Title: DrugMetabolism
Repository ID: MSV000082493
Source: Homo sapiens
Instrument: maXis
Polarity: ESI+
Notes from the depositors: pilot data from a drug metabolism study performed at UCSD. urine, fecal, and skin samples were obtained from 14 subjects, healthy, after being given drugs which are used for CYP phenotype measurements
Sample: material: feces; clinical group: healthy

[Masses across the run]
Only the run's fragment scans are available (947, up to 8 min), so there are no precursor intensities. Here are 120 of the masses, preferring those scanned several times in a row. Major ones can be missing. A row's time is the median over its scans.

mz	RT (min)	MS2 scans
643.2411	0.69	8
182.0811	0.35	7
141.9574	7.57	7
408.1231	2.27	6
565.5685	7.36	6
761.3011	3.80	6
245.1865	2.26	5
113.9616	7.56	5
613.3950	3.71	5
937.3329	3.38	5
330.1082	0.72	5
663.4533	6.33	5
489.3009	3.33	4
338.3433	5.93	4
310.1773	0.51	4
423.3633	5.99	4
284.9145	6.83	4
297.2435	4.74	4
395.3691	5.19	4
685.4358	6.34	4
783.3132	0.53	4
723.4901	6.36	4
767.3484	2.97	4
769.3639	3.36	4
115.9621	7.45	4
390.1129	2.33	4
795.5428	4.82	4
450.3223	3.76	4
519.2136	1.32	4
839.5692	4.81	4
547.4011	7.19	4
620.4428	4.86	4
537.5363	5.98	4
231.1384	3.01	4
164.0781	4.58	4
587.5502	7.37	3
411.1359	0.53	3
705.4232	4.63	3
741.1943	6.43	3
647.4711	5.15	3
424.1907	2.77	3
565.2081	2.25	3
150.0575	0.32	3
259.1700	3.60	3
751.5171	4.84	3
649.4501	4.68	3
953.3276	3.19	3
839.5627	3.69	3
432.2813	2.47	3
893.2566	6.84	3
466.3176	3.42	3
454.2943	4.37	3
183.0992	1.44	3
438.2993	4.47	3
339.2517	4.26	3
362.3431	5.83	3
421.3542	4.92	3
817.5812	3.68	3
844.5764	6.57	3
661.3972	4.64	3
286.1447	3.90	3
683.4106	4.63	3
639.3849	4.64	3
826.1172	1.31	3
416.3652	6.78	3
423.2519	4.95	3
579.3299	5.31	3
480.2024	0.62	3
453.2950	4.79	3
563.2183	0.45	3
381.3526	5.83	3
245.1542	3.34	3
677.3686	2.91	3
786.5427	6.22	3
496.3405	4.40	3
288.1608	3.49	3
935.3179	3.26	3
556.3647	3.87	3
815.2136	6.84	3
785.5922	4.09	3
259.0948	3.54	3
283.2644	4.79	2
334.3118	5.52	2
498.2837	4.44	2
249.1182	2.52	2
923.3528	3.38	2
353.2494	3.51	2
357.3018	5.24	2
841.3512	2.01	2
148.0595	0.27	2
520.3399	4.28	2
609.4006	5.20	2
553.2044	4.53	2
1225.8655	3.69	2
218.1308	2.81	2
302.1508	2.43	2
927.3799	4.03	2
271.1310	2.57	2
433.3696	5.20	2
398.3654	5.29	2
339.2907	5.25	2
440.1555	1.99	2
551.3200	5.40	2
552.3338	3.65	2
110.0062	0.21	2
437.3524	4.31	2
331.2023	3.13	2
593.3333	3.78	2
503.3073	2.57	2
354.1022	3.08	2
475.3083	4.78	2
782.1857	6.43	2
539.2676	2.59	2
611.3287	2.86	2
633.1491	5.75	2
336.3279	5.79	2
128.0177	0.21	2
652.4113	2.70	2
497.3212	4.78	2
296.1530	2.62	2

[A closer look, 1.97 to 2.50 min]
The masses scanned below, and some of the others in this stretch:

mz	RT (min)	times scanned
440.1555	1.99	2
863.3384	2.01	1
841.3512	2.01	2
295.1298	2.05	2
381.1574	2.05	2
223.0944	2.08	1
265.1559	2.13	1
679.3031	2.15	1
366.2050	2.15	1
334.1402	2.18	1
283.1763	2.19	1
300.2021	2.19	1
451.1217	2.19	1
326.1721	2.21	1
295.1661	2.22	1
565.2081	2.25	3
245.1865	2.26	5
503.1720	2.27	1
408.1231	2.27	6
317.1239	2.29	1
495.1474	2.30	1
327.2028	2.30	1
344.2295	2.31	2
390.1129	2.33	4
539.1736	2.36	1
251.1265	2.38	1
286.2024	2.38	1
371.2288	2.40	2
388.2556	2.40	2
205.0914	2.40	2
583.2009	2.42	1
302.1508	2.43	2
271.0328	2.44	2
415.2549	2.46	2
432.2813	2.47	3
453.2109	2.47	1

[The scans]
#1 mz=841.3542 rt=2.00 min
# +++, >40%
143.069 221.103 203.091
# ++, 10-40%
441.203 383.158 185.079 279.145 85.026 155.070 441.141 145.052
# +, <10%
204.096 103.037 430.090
C33H61O24+; most likely C33H60O24 as [M+H]+. No structure assigned. Estimated probability 0.73.
Peaks: 441.203 C29H29O4+ | 279.145 C12H23O7+ | 221.103 C9H17O6+ | 203.091 C9H15O5+ | 185.079 C9H13O4+ | 155.070 C8H11O3+ | 143.069 C7H11O3+

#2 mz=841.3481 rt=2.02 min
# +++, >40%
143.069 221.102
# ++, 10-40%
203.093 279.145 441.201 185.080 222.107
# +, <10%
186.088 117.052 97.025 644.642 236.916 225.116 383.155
C33H61O24+; most likely C33H60O24 as [M+H]+. No structure assigned. This scan alone may not settle the call. Estimated probability 0.72.
Peaks: 441.201 C29H29O4+ | 383.155 C15H27O11+ | 279.145 C12H23O7+ | 221.102 C9H17O6+ | 185.080 C9H13O4+ | 143.069 C7H11O3+

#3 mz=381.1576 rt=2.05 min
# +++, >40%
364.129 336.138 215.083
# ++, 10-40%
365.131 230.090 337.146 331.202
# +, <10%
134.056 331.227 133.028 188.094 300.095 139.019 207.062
Mass differences fit NH3 to 364.129. Tentative formulas, best first: C19H24F2N2O2P+, score 0.44. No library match.

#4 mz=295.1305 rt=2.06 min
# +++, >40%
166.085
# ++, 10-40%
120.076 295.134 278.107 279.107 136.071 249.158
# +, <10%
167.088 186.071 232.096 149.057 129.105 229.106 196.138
Tentatively Glutamylphenylalanine, NC(CCC(=O)NC(Cc1ccccc1)C(=O)O)C(=O)O (C14H18N2O5, [M+H]+). Estimated probability 0.58. Class: Carboxylic acids and derivatives.
Structure candidates for C14H18N2O5 [M+H]+, most likely first: Glutamylphenylalanine, NC(CCC(=O)NC(Cc1ccccc1)C(=O)O)C(=O)O 0.58 | CC(=O)NC(CO)C(=O)NC(Cc1ccccc1)C(=O)O 0.04 | none of these 0.38
Peaks: 232.096 C13H14NO3+ (loss of CH5NO2) | 229.106 C11H17O5+ (loss of C3H2N2) | 166.085 C9H12NO2+

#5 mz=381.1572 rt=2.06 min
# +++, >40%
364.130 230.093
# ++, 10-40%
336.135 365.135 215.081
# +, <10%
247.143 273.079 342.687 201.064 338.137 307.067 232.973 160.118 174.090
Mass differences fit NH3 to 364.130, CH3NO to 336.135. Tentative formulas, best first: C20H21N4O4+, score 0.58; C23H22N2NaO2+, score 0.10. Top candidate: [M+H]+ of C20H20N4O4. Assuming C20H21N4O4+: assigned product ions: 364.130 C20H18N3O4+, 336.135 C19H18N3O3+, 307.067 C17H11N2O4+, 215.081 C12H11N2O2+, 201.064 C11H9N2O2+, 174.090 C11H12NO+. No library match.

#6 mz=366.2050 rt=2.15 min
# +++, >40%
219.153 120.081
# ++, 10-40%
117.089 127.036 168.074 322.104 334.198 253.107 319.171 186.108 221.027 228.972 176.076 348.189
Small ions: 120.081 C8H10N+. Often a marker: 120.081 (phenylalanine immonium); isomers are possible. No confident formula. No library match.

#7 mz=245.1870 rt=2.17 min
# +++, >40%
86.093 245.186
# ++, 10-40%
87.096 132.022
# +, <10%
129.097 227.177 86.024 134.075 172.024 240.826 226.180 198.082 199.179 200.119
C12H25N2O3+; most likely C12H24N2O3 as [M+H]+. No structure assigned. Some main peaks are unassigned, so the spectrum may be mixed.

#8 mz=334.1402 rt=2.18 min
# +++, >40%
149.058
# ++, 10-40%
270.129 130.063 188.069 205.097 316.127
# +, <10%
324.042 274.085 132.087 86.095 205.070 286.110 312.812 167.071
Best ion formula, uncertain: C16H20N3O5+. Estimated probability 0.66.
Peaks: 316.127 C16H18N3O4+ (loss of H2O) | 205.097 C11H13N2O2+ | 188.069 C11H10NO2+ | 149.058 C9H9O2+ | 130.063 C9H8N+ | 86.095 C5H12N+

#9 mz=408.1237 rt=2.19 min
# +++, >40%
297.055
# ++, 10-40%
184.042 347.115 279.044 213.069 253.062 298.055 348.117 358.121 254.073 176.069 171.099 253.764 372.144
Mass differences fit HCl to 372.144. Tentative formulas, best first: C18H22N3O6S+, score 0.28. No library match.

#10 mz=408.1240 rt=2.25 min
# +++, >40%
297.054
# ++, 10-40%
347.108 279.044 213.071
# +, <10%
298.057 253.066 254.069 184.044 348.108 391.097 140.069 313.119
Best ion formula, uncertain: C18H22N3O6S+. Another ion of the same compound would help confirm this. Estimated probability 0.69.
Peaks: 391.097 C18H19N2O6S+ (loss of NH3) | 347.108 C17H19N2O4S+ (loss of CH3NO2) | 140.069 C7H10NO2+

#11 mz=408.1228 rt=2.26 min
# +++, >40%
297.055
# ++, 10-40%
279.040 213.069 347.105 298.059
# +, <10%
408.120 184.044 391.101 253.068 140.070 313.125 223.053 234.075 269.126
Best ion formula, uncertain: C18H22N3O6S+. Another ion of the same compound would help confirm this. Estimated probability 0.74.
Peaks: 408.120 C18H22N3O6S+ (precursor) | 347.105 C17H19N2O4S+ (loss of CH3NO2) | 269.126 C16H17N2O2+ | 234.075 C12H12NO4+ | 140.070 C7H10NO2+

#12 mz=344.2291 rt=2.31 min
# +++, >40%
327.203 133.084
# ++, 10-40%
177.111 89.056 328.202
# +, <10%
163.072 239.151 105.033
C14H30O8, seen as [M+NH4]+; assigned to heptaethylene glycol, OCCOCCOCCOCCOCCOCCOCCO. Estimated probability 0.95. Class: Organooxygen compounds.
Structure candidates for C14H30O8 [M+NH4]+, most likely first: heptaethylene glycol, OCCOCCOCCOCCOCCOCCOCCO 0.95 | none of these 0.05
Peaks: 327.203 C14H31O8+ (loss of NH3) | 177.111 C8H17O4+ from *CCOCCOCCOCCO | 133.084 C6H13O3+ from *CCOCCOCCO | 105.033 C7H5O+

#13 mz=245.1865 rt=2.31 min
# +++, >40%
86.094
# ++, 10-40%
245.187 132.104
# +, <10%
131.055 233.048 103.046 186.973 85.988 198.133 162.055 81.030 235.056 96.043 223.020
C12H25N2O3+; most likely C12H24N2O3 as [M+H]+. No structure assigned. Some main peaks are unassigned, so the spectrum may be mixed.

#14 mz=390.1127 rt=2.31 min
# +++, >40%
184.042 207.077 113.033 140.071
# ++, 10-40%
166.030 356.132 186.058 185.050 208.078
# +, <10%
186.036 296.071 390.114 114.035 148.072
Formula C18H19N3O5S, ion [M+H]+. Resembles cefprozil (CC=CC1=C(C(=O)O)N2C(=O)C(NC(=O)C(N)c3ccc(O)cc3)C2SC1) but not peak for peak; possibly an isomer. Class: Lactams.
Peaks: 390.114 C18H20N3O5S+ (precursor) | 186.058 C8H12NO2S+ | 184.042 C8H10NO2S+ | 140.071 C7H10NO2+ | 113.033 C4H5N2O2+

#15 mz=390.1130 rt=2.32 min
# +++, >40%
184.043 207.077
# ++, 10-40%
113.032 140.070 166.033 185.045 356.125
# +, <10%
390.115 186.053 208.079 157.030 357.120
Likely cefprozil, CC=CC1=C(C(=O)O)N2C(=O)C(NC(=O)C(N)c3ccc(O)cc3)C2SC1 or a close isomer (C18H19N3O5S, [M+H]+). Estimated probability 0.77. Class: Lactams.
Peaks: 390.115 C18H20N3O5S+ (precursor) | 356.125 C18H18N3O5+ (loss of H2S) | 184.043 C8H10NO2S+ | 166.033 C8H8NOS+ | 140.070 C7H10NO2+

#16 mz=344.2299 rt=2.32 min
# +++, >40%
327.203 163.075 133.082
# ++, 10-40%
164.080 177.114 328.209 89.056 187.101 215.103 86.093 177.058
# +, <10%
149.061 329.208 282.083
Best ion formula, uncertain: C14H34NO8+. This scan alone may not settle the call.

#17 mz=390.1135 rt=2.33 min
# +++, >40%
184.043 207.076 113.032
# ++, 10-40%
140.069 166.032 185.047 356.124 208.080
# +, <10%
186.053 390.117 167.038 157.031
Likely cefprozil, CC=CC1=C(C(=O)O)N2C(=O)C(NC(=O)C(N)c3ccc(O)cc3)C2SC1 or a close isomer (C18H19N3O5S, [M+H]+). Estimated probability 0.77. Class: Lactams.
Peaks: 356.124 C18H18N3O5+ (loss of H2S) | 207.076 C10H11N2O3+ | 184.043 C8H10NO2S+ | 166.032 C8H8NOS+ | 157.031 C7H9O2S+ | 140.069 C7H10NO2+

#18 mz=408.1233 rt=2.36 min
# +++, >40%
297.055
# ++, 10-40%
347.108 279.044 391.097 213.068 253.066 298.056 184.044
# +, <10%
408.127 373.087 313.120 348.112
Best ion formula, uncertain: C18H22N3O6S+. Another ion of the same compound would help confirm this. Estimated probability 0.65.
Peaks: 391.097 C18H19N2O6S+ (loss of NH3) | 373.087 C18H17N2O5S+ (loss of H2O + NH3) | 347.108 C17H19N2O4S+ (loss of CH3NO2) | 253.066 C16H13OS+ | 184.044 C8H10NO2S+

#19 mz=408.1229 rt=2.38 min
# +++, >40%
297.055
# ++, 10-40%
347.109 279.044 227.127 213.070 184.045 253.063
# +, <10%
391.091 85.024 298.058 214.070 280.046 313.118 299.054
Best ion formula, uncertain: C18H22N3O6S+. Another ion of the same compound would help confirm this. Estimated probability 0.65.
Peaks: 391.091 C18H19N2O6S+ (loss of NH3) | 299.054 C16H11O6+ | 253.063 C11H13N2O3S+ | 227.127 C12H19O4+ | 214.070 C9H12NO5+

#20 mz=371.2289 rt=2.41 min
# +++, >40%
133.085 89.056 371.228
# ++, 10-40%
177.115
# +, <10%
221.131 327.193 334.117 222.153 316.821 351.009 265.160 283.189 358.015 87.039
Composition C16H35O9+; not identified further. This scan alone may not settle the call.

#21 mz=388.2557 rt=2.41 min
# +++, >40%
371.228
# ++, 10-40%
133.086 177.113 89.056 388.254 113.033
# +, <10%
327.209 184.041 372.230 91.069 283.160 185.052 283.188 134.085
Best ion formula, uncertain: C16H38NO9+. Another ion of the same compound would help confirm this. Estimated probability 0.78.
Peaks: 388.254 C16H38NO9+ (precursor) | 371.228 C16H35O9+ (loss of NH3) | 177.113 C8H17O4+ | 133.086 C6H13O3+

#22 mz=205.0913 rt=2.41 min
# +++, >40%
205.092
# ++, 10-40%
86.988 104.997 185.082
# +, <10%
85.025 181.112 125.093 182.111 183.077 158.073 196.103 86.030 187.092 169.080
No confident formula. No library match.

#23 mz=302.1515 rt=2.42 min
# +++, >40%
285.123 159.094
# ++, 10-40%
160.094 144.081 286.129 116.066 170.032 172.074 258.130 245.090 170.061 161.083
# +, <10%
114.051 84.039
Likely trp-pro, NC(Cc1c[nH]c2ccccc12)C(=O)N1CCCC1C(=O)O or a close isomer (C16H19N3O3, [M+H]+).

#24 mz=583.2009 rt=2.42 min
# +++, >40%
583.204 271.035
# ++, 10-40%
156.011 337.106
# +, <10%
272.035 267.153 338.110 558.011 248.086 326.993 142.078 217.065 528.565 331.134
Best ion formula, uncertain: C26H32N4NaO10+. Another ion of the same compound would help confirm this. Estimated probability 0.70.
Peaks: 583.204 C26H32N4NaO10+ (precursor) | 267.153 C10H23N2O6+

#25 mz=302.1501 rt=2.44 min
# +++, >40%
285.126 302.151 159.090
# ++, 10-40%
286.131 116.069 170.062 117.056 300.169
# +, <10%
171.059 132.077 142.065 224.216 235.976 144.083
Composition C16H20N3O3+; not identified further.

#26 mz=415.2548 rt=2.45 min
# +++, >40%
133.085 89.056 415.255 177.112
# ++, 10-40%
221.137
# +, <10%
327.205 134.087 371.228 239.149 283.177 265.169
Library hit: Nonaethylene glycol; C18H38O10; [M+H]+; C(CO)OCCOCCOCCOCCOCCOCCOCCOCCO. Class: Organooxygen compounds.
Peaks: 415.255 C18H39O10+ (precursor) | 371.228 C16H35O9+ (loss of C2H4O) | 283.177 C12H27O7+ from *OCCOCCOCCOCCOCCOCCO | 239.149 C10H23O6+ from *OCCOCCOCCOCCOCCO | 221.137 C10H21O5+ from *CCOCCOCCOCCOCCO | 177.112 C8H17O4+ from *CCOCCOCCOCCO | 133.085 C6H13O3+ from *CCOCCOCCO

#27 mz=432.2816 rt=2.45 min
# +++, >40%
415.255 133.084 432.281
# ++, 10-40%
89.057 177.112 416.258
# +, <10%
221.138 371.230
Appears at about the same time as scan 26, and together they fit one molecule, C18H38O10, as [M+H]+ there and [M+NH4]+ here. Likely Nonaethylene glycol, OCCOCCOCCOCCOCCOCCOCCOCCOCCO (C18H38O10, [M+NH4]+). Estimated probability 0.87. Class: Organooxygen compounds.
Structure candidates for C18H38O10 [M+NH4]+, most likely first: Nonaethylene glycol, OCCOCCOCCOCCOCCOCCOCCOCCOCCO 0.87 | none of these 0.13
Peaks: 432.281 C18H42NO10+ (precursor) | 415.255 C18H39O10+ (loss of NH3) | 221.138 C10H21O5+ from *CCOCCOCCOCCOCCO | 177.112 C8H17O4+ from *CCOCCOCCOCCO | 133.084 C6H13O3+ from *CCOCCOCCO

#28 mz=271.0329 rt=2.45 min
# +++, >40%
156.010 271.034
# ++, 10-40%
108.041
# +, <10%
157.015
C9H10N4O2S2, seen as [M+H]+. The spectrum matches sulfamethizole, Cc1nnc(NS(=O)(=O)c2ccc(N)cc2)s1 (MSI level 2). Belongs to Benzenoids / Benzene and substituted derivatives.
Peaks: 271.034 C9H11N4O2S2+ (precursor) | 156.010 C6H6NO2S+ from *S(=O)(=O)c1ccc(N)cc1

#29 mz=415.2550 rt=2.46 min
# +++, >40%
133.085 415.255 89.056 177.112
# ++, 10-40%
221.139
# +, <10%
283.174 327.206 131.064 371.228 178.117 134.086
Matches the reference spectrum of Nonaethylene glycol. Formula C18H38O10, ion [M+H]+, structure OCCOCCOCCOCCOCCOCCOCCOCCOCCO. (Organooxygen compounds).
Peaks: 415.255 C18H39O10+ (precursor) | 371.228 C16H35O9+ (loss of C2H4O) | 283.174 C12H27O7+ from *OCCOCCOCCOCCOCCOCCO | 221.139 C10H21O5+ from *CCOCCOCCOCCOCCO | 177.112 C8H17O4+ from *CCOCCOCCOCCO | 133.085 C6H13O3+ from *CCOCCOCCO

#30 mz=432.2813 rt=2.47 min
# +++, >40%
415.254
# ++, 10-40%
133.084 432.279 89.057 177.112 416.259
Appears at about the same time as scan 26, and the two masses fit one molecule, C18H38O10, as [M+H]+ there and [M+NH4]+ here. Likely Nonaethylene glycol, OCCOCCOCCOCCOCCOCCOCCOCCOCCO (C18H38O10, [M+NH4]+). Estimated probability 0.87. Class: Organooxygen compounds.
Structure candidates for C18H38O10 [M+NH4]+, most likely first: Nonaethylene glycol, OCCOCCOCCOCCOCCOCCOCCOCCOCCO 0.87 | none of these 0.13
Peaks: 432.279 C18H42NO10+ (precursor) | 415.254 C18H39O10+ (loss of NH3) | 177.112 C8H17O4+ from *CCOCCOCCOCCO | 133.084 C6H13O3+ from *CCOCCOCCO

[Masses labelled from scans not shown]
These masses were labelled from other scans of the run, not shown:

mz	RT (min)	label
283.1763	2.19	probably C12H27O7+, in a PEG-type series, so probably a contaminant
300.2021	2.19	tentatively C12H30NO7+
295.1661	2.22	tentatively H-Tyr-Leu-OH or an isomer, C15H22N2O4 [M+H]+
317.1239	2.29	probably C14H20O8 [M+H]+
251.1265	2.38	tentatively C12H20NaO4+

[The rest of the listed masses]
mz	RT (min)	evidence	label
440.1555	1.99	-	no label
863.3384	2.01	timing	probably [M+Na]+ of the molecule that gives 841.3512 (C33H60O24)
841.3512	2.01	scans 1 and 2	probably C33H60O24 [M+H]+
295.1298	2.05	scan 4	tentatively Glutamylphenylalanine, C14H18N2O5 [M+H]+
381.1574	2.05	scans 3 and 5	no label
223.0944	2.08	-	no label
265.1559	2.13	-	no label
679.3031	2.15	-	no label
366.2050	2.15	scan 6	no label
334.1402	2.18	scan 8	tentatively C16H20N3O5+
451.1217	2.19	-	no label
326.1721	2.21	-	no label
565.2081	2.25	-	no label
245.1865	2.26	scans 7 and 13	probably C12H24N2O3 [M+H]+ (the spectrum may be mixed)
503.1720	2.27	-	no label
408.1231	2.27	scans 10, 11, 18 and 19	tentatively C18H22N3O6S+
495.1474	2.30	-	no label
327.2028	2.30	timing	probably [M+H]+ of the molecule that gives 344.2295 (heptaethylene glycol), usually a lab contaminant
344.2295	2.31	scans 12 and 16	heptaethylene glycol, C14H30O8 [M+NH4]+, usually a lab contaminant
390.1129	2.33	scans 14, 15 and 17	likely cefprozil or an isomer, C18H19N3O5S [M+H]+
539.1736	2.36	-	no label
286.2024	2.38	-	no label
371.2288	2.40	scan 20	probably C16H35O9+, in a PEG-type series, so probably a contaminant
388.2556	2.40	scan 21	tentatively C16H38NO9+
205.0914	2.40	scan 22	no label
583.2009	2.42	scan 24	tentatively C26H32N4NaO10+
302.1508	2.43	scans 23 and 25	likely trp-pro or an isomer, C16H19N3O3 [M+H]+
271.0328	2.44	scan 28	putatively sulfamethizole, C9H10N4O2S2 [M+H]+, often an added standard
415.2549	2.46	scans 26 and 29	putatively Nonaethylene glycol, C18H38O10 [M+H]+, usually a lab contaminant
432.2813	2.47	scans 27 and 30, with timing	probably [M+NH4]+ of the molecule that gives 415.2549 (putatively Nonaethylene glycol), usually a lab contaminant
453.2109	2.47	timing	probably [M+K]+ of the molecule that gives 415.2549 (putatively Nonaethylene glycol), usually a lab contaminant

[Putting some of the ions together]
- At 2.01 min, 2 masses probably come from one molecule, C33H60O24: 841.3512 [M+H]+ and 863.3384 [M+Na]+.
- At 2.31 min, 2 masses probably come from one molecule, heptaethylene glycol (C14H30O8), usually a lab contaminant: 344.2295 [M+NH4]+ and 327.2028 [M+H]+.
- At 2.46 min, 3 masses probably come from one molecule, putatively Nonaethylene glycol (C18H38O10), usually a lab contaminant: 415.2549 [M+H]+, 432.2813 [M+NH4]+ and 453.2109 [M+K]+.